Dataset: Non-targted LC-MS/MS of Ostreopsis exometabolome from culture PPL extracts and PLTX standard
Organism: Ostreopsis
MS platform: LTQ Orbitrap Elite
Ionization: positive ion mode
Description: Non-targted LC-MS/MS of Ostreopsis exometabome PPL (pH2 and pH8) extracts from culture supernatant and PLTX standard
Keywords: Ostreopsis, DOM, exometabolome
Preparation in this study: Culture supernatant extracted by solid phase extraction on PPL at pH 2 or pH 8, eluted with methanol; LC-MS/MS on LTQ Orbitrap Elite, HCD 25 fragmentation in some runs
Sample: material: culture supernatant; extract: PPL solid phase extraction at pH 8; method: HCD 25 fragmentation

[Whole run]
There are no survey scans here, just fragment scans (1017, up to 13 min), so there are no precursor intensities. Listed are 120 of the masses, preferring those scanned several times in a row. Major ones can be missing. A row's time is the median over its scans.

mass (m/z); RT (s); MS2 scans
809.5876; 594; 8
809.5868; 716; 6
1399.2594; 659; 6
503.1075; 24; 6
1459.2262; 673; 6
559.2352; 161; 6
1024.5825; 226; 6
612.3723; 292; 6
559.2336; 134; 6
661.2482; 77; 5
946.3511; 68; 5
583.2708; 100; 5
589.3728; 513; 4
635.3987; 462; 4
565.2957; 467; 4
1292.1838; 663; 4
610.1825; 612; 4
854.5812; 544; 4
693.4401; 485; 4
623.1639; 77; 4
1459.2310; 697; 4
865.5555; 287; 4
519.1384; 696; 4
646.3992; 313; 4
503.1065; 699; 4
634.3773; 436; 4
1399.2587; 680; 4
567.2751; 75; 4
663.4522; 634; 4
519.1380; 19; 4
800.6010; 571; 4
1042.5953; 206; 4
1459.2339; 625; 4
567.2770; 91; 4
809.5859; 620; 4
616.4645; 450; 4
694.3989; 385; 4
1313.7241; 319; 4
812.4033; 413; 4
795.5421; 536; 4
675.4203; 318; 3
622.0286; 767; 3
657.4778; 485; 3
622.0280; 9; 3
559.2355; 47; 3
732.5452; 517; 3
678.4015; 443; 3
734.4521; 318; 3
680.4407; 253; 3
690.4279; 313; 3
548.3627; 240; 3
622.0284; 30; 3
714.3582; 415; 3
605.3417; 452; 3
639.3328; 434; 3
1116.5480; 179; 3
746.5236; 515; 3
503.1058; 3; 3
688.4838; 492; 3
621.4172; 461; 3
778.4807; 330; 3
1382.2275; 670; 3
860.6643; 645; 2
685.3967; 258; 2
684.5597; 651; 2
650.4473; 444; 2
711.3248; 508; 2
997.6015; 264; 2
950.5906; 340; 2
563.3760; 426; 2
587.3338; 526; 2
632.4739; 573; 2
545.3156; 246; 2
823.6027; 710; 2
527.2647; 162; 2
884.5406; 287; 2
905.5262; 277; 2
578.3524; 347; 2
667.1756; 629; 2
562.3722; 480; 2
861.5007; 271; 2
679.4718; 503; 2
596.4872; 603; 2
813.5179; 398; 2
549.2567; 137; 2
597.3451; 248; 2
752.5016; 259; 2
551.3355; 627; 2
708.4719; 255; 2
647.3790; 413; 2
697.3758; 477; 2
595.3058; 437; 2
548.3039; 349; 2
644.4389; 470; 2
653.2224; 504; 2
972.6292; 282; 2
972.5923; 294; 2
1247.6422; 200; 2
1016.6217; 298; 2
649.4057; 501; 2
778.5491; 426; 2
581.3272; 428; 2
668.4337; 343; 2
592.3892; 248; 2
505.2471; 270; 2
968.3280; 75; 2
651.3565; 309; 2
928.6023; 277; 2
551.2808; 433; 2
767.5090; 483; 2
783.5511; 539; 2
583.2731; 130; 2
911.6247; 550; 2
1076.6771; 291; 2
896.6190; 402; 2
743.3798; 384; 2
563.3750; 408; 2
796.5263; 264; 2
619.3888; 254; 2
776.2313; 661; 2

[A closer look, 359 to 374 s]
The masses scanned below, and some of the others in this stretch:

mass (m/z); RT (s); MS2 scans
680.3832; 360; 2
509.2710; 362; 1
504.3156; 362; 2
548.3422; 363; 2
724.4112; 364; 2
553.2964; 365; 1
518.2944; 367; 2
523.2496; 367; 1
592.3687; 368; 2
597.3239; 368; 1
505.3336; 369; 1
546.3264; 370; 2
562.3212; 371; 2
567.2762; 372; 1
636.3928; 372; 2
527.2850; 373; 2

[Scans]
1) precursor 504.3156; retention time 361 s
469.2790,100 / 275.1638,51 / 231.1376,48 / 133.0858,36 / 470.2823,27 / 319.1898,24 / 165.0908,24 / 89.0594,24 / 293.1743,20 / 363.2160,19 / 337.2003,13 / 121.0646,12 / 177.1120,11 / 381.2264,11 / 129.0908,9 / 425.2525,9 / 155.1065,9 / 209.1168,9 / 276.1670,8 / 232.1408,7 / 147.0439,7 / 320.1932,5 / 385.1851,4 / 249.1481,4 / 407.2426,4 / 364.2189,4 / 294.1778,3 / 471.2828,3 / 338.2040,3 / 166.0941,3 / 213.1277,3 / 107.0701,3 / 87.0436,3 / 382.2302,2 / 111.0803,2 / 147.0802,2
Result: Likely formula C25H42O9 ([M+NH4]+, ion C25H46NO9+).
Peaks:
  89.0594 C4H9O2+
  121.0646 C8H9O+
  129.0908 C7H13O2+
  147.0439 C9H7O2+
  155.1065 C9H15O2+
  165.0908 C10H13O2+
  177.1120 C8H17O4+
  209.1168 C12H17O3+
  231.1376 C15H19O2+
  249.1481 C15H21O3+
  275.1638 C17H23O3+
  425.2525 C23H37O7+
  469.2790 C25H41O8+ (loss of H2O + NH3)

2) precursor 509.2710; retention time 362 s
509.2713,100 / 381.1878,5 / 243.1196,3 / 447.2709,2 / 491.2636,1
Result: Appears at about the same time as scan 1, and the two masses fit one molecule, C25H42O9, as [M+NH4]+ there and [M+Na]+ here. So this ion is probably C25H42NaO9+.
Peaks:
  243.1196 C10H20NaO5+
  381.1878 C18H30NaO7+
  447.2709 C24H40NaO6+ (loss of CH2O3)
  509.2713 C25H42NaO9+ precursor

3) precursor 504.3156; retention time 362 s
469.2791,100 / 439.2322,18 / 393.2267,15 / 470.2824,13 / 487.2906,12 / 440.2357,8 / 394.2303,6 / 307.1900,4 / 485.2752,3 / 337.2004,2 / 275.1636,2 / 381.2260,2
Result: Likely formula C25H42O9 ([M+NH4]+, ion C25H46NO9+).
Peaks:
  393.2267 C22H33O6+
  469.2791 C25H41O8+ (loss of H2O + NH3)
  487.2906 C25H43O9+ (loss of NH3)

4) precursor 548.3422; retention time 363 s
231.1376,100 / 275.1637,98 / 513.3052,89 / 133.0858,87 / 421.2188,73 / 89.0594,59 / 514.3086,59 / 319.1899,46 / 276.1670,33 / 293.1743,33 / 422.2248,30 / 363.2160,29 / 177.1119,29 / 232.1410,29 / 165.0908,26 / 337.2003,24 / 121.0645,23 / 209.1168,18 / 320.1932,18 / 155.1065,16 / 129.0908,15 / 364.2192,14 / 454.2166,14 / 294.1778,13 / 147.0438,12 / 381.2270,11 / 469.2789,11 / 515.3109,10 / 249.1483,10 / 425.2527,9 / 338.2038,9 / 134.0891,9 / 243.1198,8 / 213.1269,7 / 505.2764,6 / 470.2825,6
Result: Likely formula C27H46O10 ([M+NH4]+, ion C27H50NO10+).
Peaks:
  89.0594 C4H9O2+
  121.0645 C8H9O+
  129.0908 C7H13O2+
  147.0438 C9H7O2+
  155.1065 C9H15O2+
  165.0908 C10H13O2+
  177.1119 C8H17O4+
  209.1168 C12H17O3+
  213.1269 C15H17O+
  231.1376 C15H19O2+
  249.1483 C15H21O3+
  275.1637 C17H23O3+
  293.1743 C17H25O4+
  469.2789 C25H41O8+
  513.3052 C27H45O9+ (loss of H2O + NH3)

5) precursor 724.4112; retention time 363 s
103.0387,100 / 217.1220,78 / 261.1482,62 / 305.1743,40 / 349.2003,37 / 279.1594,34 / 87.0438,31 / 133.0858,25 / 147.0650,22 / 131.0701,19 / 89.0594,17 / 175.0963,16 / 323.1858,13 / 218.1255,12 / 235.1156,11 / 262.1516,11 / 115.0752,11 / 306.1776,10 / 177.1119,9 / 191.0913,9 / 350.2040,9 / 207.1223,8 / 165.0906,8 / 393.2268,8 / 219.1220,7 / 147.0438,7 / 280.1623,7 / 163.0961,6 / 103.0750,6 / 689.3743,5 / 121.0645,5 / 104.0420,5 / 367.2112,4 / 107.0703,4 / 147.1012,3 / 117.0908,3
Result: Low-mass fragments fit 131.0701 C6H11O3+, 121.0645 C8H9O+, 115.0752 C6H11O2+, 103.0387 C4H7O3+, 89.0594 C4H9O2+, 87.0438 C4H7O2+.

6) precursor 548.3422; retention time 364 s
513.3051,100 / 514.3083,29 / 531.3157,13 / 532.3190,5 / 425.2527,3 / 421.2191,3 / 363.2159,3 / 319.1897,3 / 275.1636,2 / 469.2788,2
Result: Likely formula C27H46O10 ([M+NH4]+, ion C27H50NO10+). A better scan would help confirm this.
Peaks:
  513.3051 C27H45O9+ (loss of H2O + NH3)
  531.3157 C27H47O10+ (loss of NH3)

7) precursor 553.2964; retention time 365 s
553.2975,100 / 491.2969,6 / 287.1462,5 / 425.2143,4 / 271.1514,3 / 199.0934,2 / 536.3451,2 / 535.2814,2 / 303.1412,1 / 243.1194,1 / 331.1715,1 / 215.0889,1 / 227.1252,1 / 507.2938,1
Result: Elutes with scan 4, and the two masses fit one molecule, C27H46O10, as [M+NH4]+ there and [M+Na]+ here. So this ion is probably C27H46NaO10+.
Peaks:
  199.0934 C8H16NaO4+
  215.0889 C8H16NaO5+
  227.1252 C10H20NaO4+
  243.1194 C10H20NaO5+
  271.1514 C12H24NaO5+
  287.1462 C12H24NaO6+
  303.1412 C12H24NaO7+
  331.1715 C14H28NaO7+
  491.2969 C26H44NaO7+ (loss of CH2O3)
  507.2938 C26H44NaO8+ (loss of CH2O2)
  553.2975 C27H46NaO10+ precursor

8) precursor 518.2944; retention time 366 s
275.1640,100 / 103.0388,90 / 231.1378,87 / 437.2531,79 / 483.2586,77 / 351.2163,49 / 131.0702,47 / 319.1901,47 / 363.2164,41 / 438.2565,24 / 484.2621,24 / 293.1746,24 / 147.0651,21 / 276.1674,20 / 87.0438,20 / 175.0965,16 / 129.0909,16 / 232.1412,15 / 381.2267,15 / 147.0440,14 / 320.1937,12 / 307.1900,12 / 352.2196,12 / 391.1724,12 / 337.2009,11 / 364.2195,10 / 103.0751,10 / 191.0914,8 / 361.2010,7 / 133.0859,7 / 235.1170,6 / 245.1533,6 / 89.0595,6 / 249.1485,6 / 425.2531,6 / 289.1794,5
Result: Likely formula C25H40O10 ([M+NH4]+, ion C25H44NO10+).
Peaks:
  87.0438 C4H7O2+
  89.0595 C4H9O2+
  103.0388 C4H7O3+
  103.0751 C5H11O2+
  129.0909 C7H13O2+
  131.0702 C6H11O3+
  147.0440 C9H7O2+
  147.0651 C6H11O4+
  175.0965 C8H15O4+
  191.0914 C8H15O5+
  231.1378 C15H19O2+
  235.1170 C10H19O6+
  245.1533 C16H21O2+
  249.1485 C15H21O3+
  275.1640 C17H23O3+
  293.1746 C17H25O4+
  307.1900 C18H27O4+
  337.2009 C19H29O5+
  351.2163 C20H31O5+
  381.2267 C21H33O6+
  425.2531 C23H37O7+ (loss of C2H7NO3)
  437.2531 C24H37O7+
  483.2586 C25H39O9+ (loss of H2O + NH3)

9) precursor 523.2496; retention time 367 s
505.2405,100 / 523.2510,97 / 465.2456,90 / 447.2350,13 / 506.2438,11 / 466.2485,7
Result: Appears at about the same time as scan 8, and the two masses fit one molecule, C25H40O10, as [M+NH4]+ there and [M+Na]+ here. That would make the ion C25H40NaO10+.
Peaks:
  505.2405 C25H38NaO9+ (loss of H2O)
  523.2510 C25H40NaO10+ precursor

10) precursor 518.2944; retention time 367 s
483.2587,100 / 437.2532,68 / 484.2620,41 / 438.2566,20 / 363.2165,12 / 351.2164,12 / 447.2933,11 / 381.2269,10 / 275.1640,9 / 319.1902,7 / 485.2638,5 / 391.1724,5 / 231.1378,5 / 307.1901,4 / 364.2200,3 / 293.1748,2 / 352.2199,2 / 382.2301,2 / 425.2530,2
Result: Likely formula C25H40O10 ([M+NH4]+, ion C25H44NO10+). A better scan would help confirm this.
Peaks:
  231.1378 C15H19O2+
  275.1640 C17H23O3+
  351.2164 C20H31O5+
  381.2269 C21H33O6+
  437.2532 C24H37O7+
  447.2933 C23H43O8+ (loss of C2HNO2)
  483.2587 C25H39O9+ (loss of H2O + NH3)

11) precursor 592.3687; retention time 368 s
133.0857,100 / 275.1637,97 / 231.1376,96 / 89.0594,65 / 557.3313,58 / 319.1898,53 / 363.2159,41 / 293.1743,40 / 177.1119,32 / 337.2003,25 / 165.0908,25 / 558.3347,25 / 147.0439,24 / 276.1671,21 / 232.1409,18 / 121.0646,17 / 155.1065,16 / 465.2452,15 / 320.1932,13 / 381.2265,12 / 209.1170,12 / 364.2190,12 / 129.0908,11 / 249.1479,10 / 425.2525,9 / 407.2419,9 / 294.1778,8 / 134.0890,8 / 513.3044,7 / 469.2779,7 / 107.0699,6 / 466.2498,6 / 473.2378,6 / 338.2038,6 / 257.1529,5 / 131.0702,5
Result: Likely formula C29H50O11 ([M+NH4]+, ion C29H54NO11+).
Peaks:
  89.0594 C4H9O2+
  107.0699 C4H11O3+
  121.0646 C8H9O+
  129.0908 C7H13O2+
  131.0702 C6H11O3+
  147.0439 C9H7O2+
  155.1065 C9H15O2+
  165.0908 C10H13O2+
  177.1119 C8H17O4+
  209.1170 C12H17O3+
  231.1376 C15H19O2+
  249.1479 C15H21O3+
  257.1529 C17H21O2+
  275.1637 C17H23O3+
  293.1743 C17H25O4+
  319.1898 C19H27O4+
  513.3044 C27H45O9+
  557.3313 C29H49O10+ (loss of H2O + NH3)

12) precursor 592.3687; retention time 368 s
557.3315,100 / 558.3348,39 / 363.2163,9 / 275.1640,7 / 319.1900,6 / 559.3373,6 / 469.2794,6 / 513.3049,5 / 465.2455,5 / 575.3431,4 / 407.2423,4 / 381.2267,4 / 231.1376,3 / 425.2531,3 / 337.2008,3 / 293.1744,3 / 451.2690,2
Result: Likely formula C29H50O11 ([M+NH4]+, ion C29H54NO11+). A better scan would help confirm this.
Peaks:
  275.1640 C17H23O3+
  319.1900 C19H27O4+
  513.3049 C27H45O9+
  557.3315 C29H49O10+ (loss of H2O + NH3)

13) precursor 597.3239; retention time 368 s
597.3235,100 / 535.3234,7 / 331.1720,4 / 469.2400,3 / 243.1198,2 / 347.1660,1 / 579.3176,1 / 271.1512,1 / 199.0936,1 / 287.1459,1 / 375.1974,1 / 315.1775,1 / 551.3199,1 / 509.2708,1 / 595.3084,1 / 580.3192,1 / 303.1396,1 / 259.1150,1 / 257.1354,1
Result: Elutes with scan 11, and together they fit one molecule, C29H50O11, as [M+NH4]+ there and [M+Na]+ here. So this ion is probably C29H50NaO11+.
Peaks:
  199.0936 C8H16NaO4+
  243.1198 C10H20NaO5+
  257.1354 C11H22NaO5+
  259.1150 C10H20NaO6+
  271.1512 C12H24NaO5+
  287.1459 C12H24NaO6+
  303.1396 C12H24NaO7+
  315.1775 C14H28NaO6+
  331.1720 C14H28NaO7+
  347.1660 C14H28NaO8+
  375.1974 C16H32NaO8+
  509.2708 C25H42NaO9+ (loss of C4H8O2)
  535.3234 C28H48NaO8+ (loss of CH2O3)
  551.3199 C28H48NaO9+ (loss of CH2O2)
  597.3235 C29H50NaO11+ precursor

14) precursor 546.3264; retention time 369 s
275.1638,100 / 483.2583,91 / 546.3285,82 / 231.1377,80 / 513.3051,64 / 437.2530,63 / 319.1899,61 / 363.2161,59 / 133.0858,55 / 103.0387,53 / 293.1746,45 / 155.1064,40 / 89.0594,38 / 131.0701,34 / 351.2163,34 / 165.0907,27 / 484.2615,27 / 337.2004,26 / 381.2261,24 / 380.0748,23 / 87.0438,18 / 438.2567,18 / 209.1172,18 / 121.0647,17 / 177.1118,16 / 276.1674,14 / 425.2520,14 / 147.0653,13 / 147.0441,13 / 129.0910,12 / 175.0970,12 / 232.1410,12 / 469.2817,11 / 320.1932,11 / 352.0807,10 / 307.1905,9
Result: Low-mass fragments fit 155.1064 C9H15O2+, 131.0701 C6H11O3+, 129.0910 C7H13O2+, 121.0647 C8H9O+, 103.0387 C4H7O3+, 89.0594 C4H9O2+, 87.0438 C4H7O2+.

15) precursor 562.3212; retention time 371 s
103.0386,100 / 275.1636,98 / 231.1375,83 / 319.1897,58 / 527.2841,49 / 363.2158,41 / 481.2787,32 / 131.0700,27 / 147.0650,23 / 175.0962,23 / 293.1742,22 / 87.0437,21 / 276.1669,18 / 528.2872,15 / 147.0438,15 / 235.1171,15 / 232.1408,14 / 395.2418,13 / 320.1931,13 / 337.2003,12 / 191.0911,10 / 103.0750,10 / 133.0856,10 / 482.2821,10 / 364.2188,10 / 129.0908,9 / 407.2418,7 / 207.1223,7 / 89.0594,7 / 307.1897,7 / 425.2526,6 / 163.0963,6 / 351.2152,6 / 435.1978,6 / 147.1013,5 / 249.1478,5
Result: Likely formula C27H44O11 ([M+NH4]+, ion C27H48NO11+).
Peaks:
  87.0437 C4H7O2+
  89.0594 C4H9O2+
  103.0386 C4H7O3+
  103.0750 C5H11O2+
  129.0908 C7H13O2+
  131.0700 C6H11O3+
  147.0438 C9H7O2+
  147.0650 C6H11O4+
  147.1013 C7H15O3+
  163.0963 C7H15O4+
  175.0962 C8H15O4+
  191.0911 C8H15O5+
  207.1223 C9H19O5+
  231.1375 C15H19O2+
  235.1171 C10H19O6+
  249.1478 C15H21O3+
  275.1636 C17H23O3+
  293.1742 C17H25O4+
  307.1897 C18H27O4+
  337.2003 C19H29O5+
  351.2152 C20H31O5+
  395.2418 C22H35O6+
  425.2526 C23H37O7+
  481.2787 C26H41O8+
  527.2841 C27H43O10+ (loss of H2O + NH3)

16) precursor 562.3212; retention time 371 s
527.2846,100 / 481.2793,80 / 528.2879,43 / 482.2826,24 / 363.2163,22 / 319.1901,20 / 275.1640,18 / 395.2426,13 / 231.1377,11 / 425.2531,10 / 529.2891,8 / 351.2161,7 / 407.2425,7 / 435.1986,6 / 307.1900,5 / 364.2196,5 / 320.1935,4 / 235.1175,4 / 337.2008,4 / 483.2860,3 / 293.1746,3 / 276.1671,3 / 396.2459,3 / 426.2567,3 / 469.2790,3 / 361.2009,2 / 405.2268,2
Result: Likely formula C27H44O11 ([M+NH4]+, ion C27H48NO11+). A better scan would help confirm this.
Peaks:
  231.1377 C15H19O2+
  275.1640 C17H23O3+
  307.1900 C18H27O4+
  351.2161 C20H31O5+
  395.2426 C22H35O6+
  425.2531 C23H37O7+
  481.2793 C26H41O8+
  527.2846 C27H43O10+ (loss of H2O + NH3)

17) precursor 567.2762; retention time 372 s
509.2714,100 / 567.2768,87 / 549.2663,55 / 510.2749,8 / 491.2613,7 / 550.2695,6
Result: Comes out with scan 15, and the two masses fit one molecule, C27H44O11, as [M+NH4]+ there and [M+Na]+ here. So this ion is probably C27H44NaO11+.
Peaks:
  549.2663 C27H42NaO10+ (loss of H2O)
  567.2768 C27H44NaO11+ precursor
Structure candidates for C27H44O11 [M+Na]+, most likely first:
  CC12CCC(C3(O)OC(C(=O)O)C(O)C(O)C3O)CC1CCC1C2C(O)CC2(C)C1CCC2(O)C(O)CO, p=0.10
  something else, p=0.90

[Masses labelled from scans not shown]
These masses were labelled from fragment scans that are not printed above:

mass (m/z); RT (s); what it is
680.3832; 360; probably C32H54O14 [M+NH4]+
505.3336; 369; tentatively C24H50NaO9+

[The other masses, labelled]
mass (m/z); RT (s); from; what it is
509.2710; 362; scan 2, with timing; probably [M+Na]+ of the molecule that gives 504.3156 (C25H42O9)
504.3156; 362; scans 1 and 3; probably C25H42O9 [M+NH4]+
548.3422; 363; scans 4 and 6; probably C27H46O10 [M+NH4]+
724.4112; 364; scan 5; unknown
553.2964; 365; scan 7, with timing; probably [M+Na]+ of the molecule that gives 548.3422 (C27H46O10)
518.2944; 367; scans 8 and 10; probably C25H40O10 [M+NH4]+, in a PEG-type series, so probably a contaminant
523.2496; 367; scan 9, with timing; probably [M+Na]+ of the molecule that gives 518.2944 (C25H40O10), in a PEG-type series, so probably a contaminant
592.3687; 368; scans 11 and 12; probably C29H50O11 [M+NH4]+
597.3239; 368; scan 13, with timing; probably [M+Na]+ of the molecule that gives 592.3687 (C29H50O11)
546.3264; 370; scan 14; unknown
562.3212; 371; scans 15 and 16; probably C27H44O11 [M+NH4]+, in a PEG-type series, so probably a contaminant
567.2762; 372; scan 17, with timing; probably [M+Na]+ of the molecule that gives 562.3212 (C27H44O11), in a PEG-type series, so probably a contaminant
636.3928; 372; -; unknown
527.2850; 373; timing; probably [M+H-H2O]+ of the molecule that gives 562.3212 (C27H44O11), in a PEG-type series, so probably a contaminant

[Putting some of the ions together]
- At 362 s, 2 masses probably come from one molecule, C25H42O9: 504.3156 [M+NH4]+ and 509.2710 [M+Na]+.
- At 363 s, 2 masses probably come from one molecule, C27H46O10: 548.3422 [M+NH4]+ and 553.2964 [M+Na]+.
- At 367 s, 2 masses probably come from one molecule, C25H40O10, in a PEG-type series, so probably a contaminant: 518.2944 [M+NH4]+ and 523.2496 [M+Na]+.
- At 368 s, 2 masses probably come from one molecule, C29H50O11: 592.3687 [M+NH4]+ and 597.3239 [M+Na]+.
- At 371 s, 3 masses probably come from one molecule, C27H44O11, in a PEG-type series, so probably a contaminant: 562.3212 [M+NH4]+, 567.2762 [M+Na]+ and 527.2850 [M+H-H2O]+.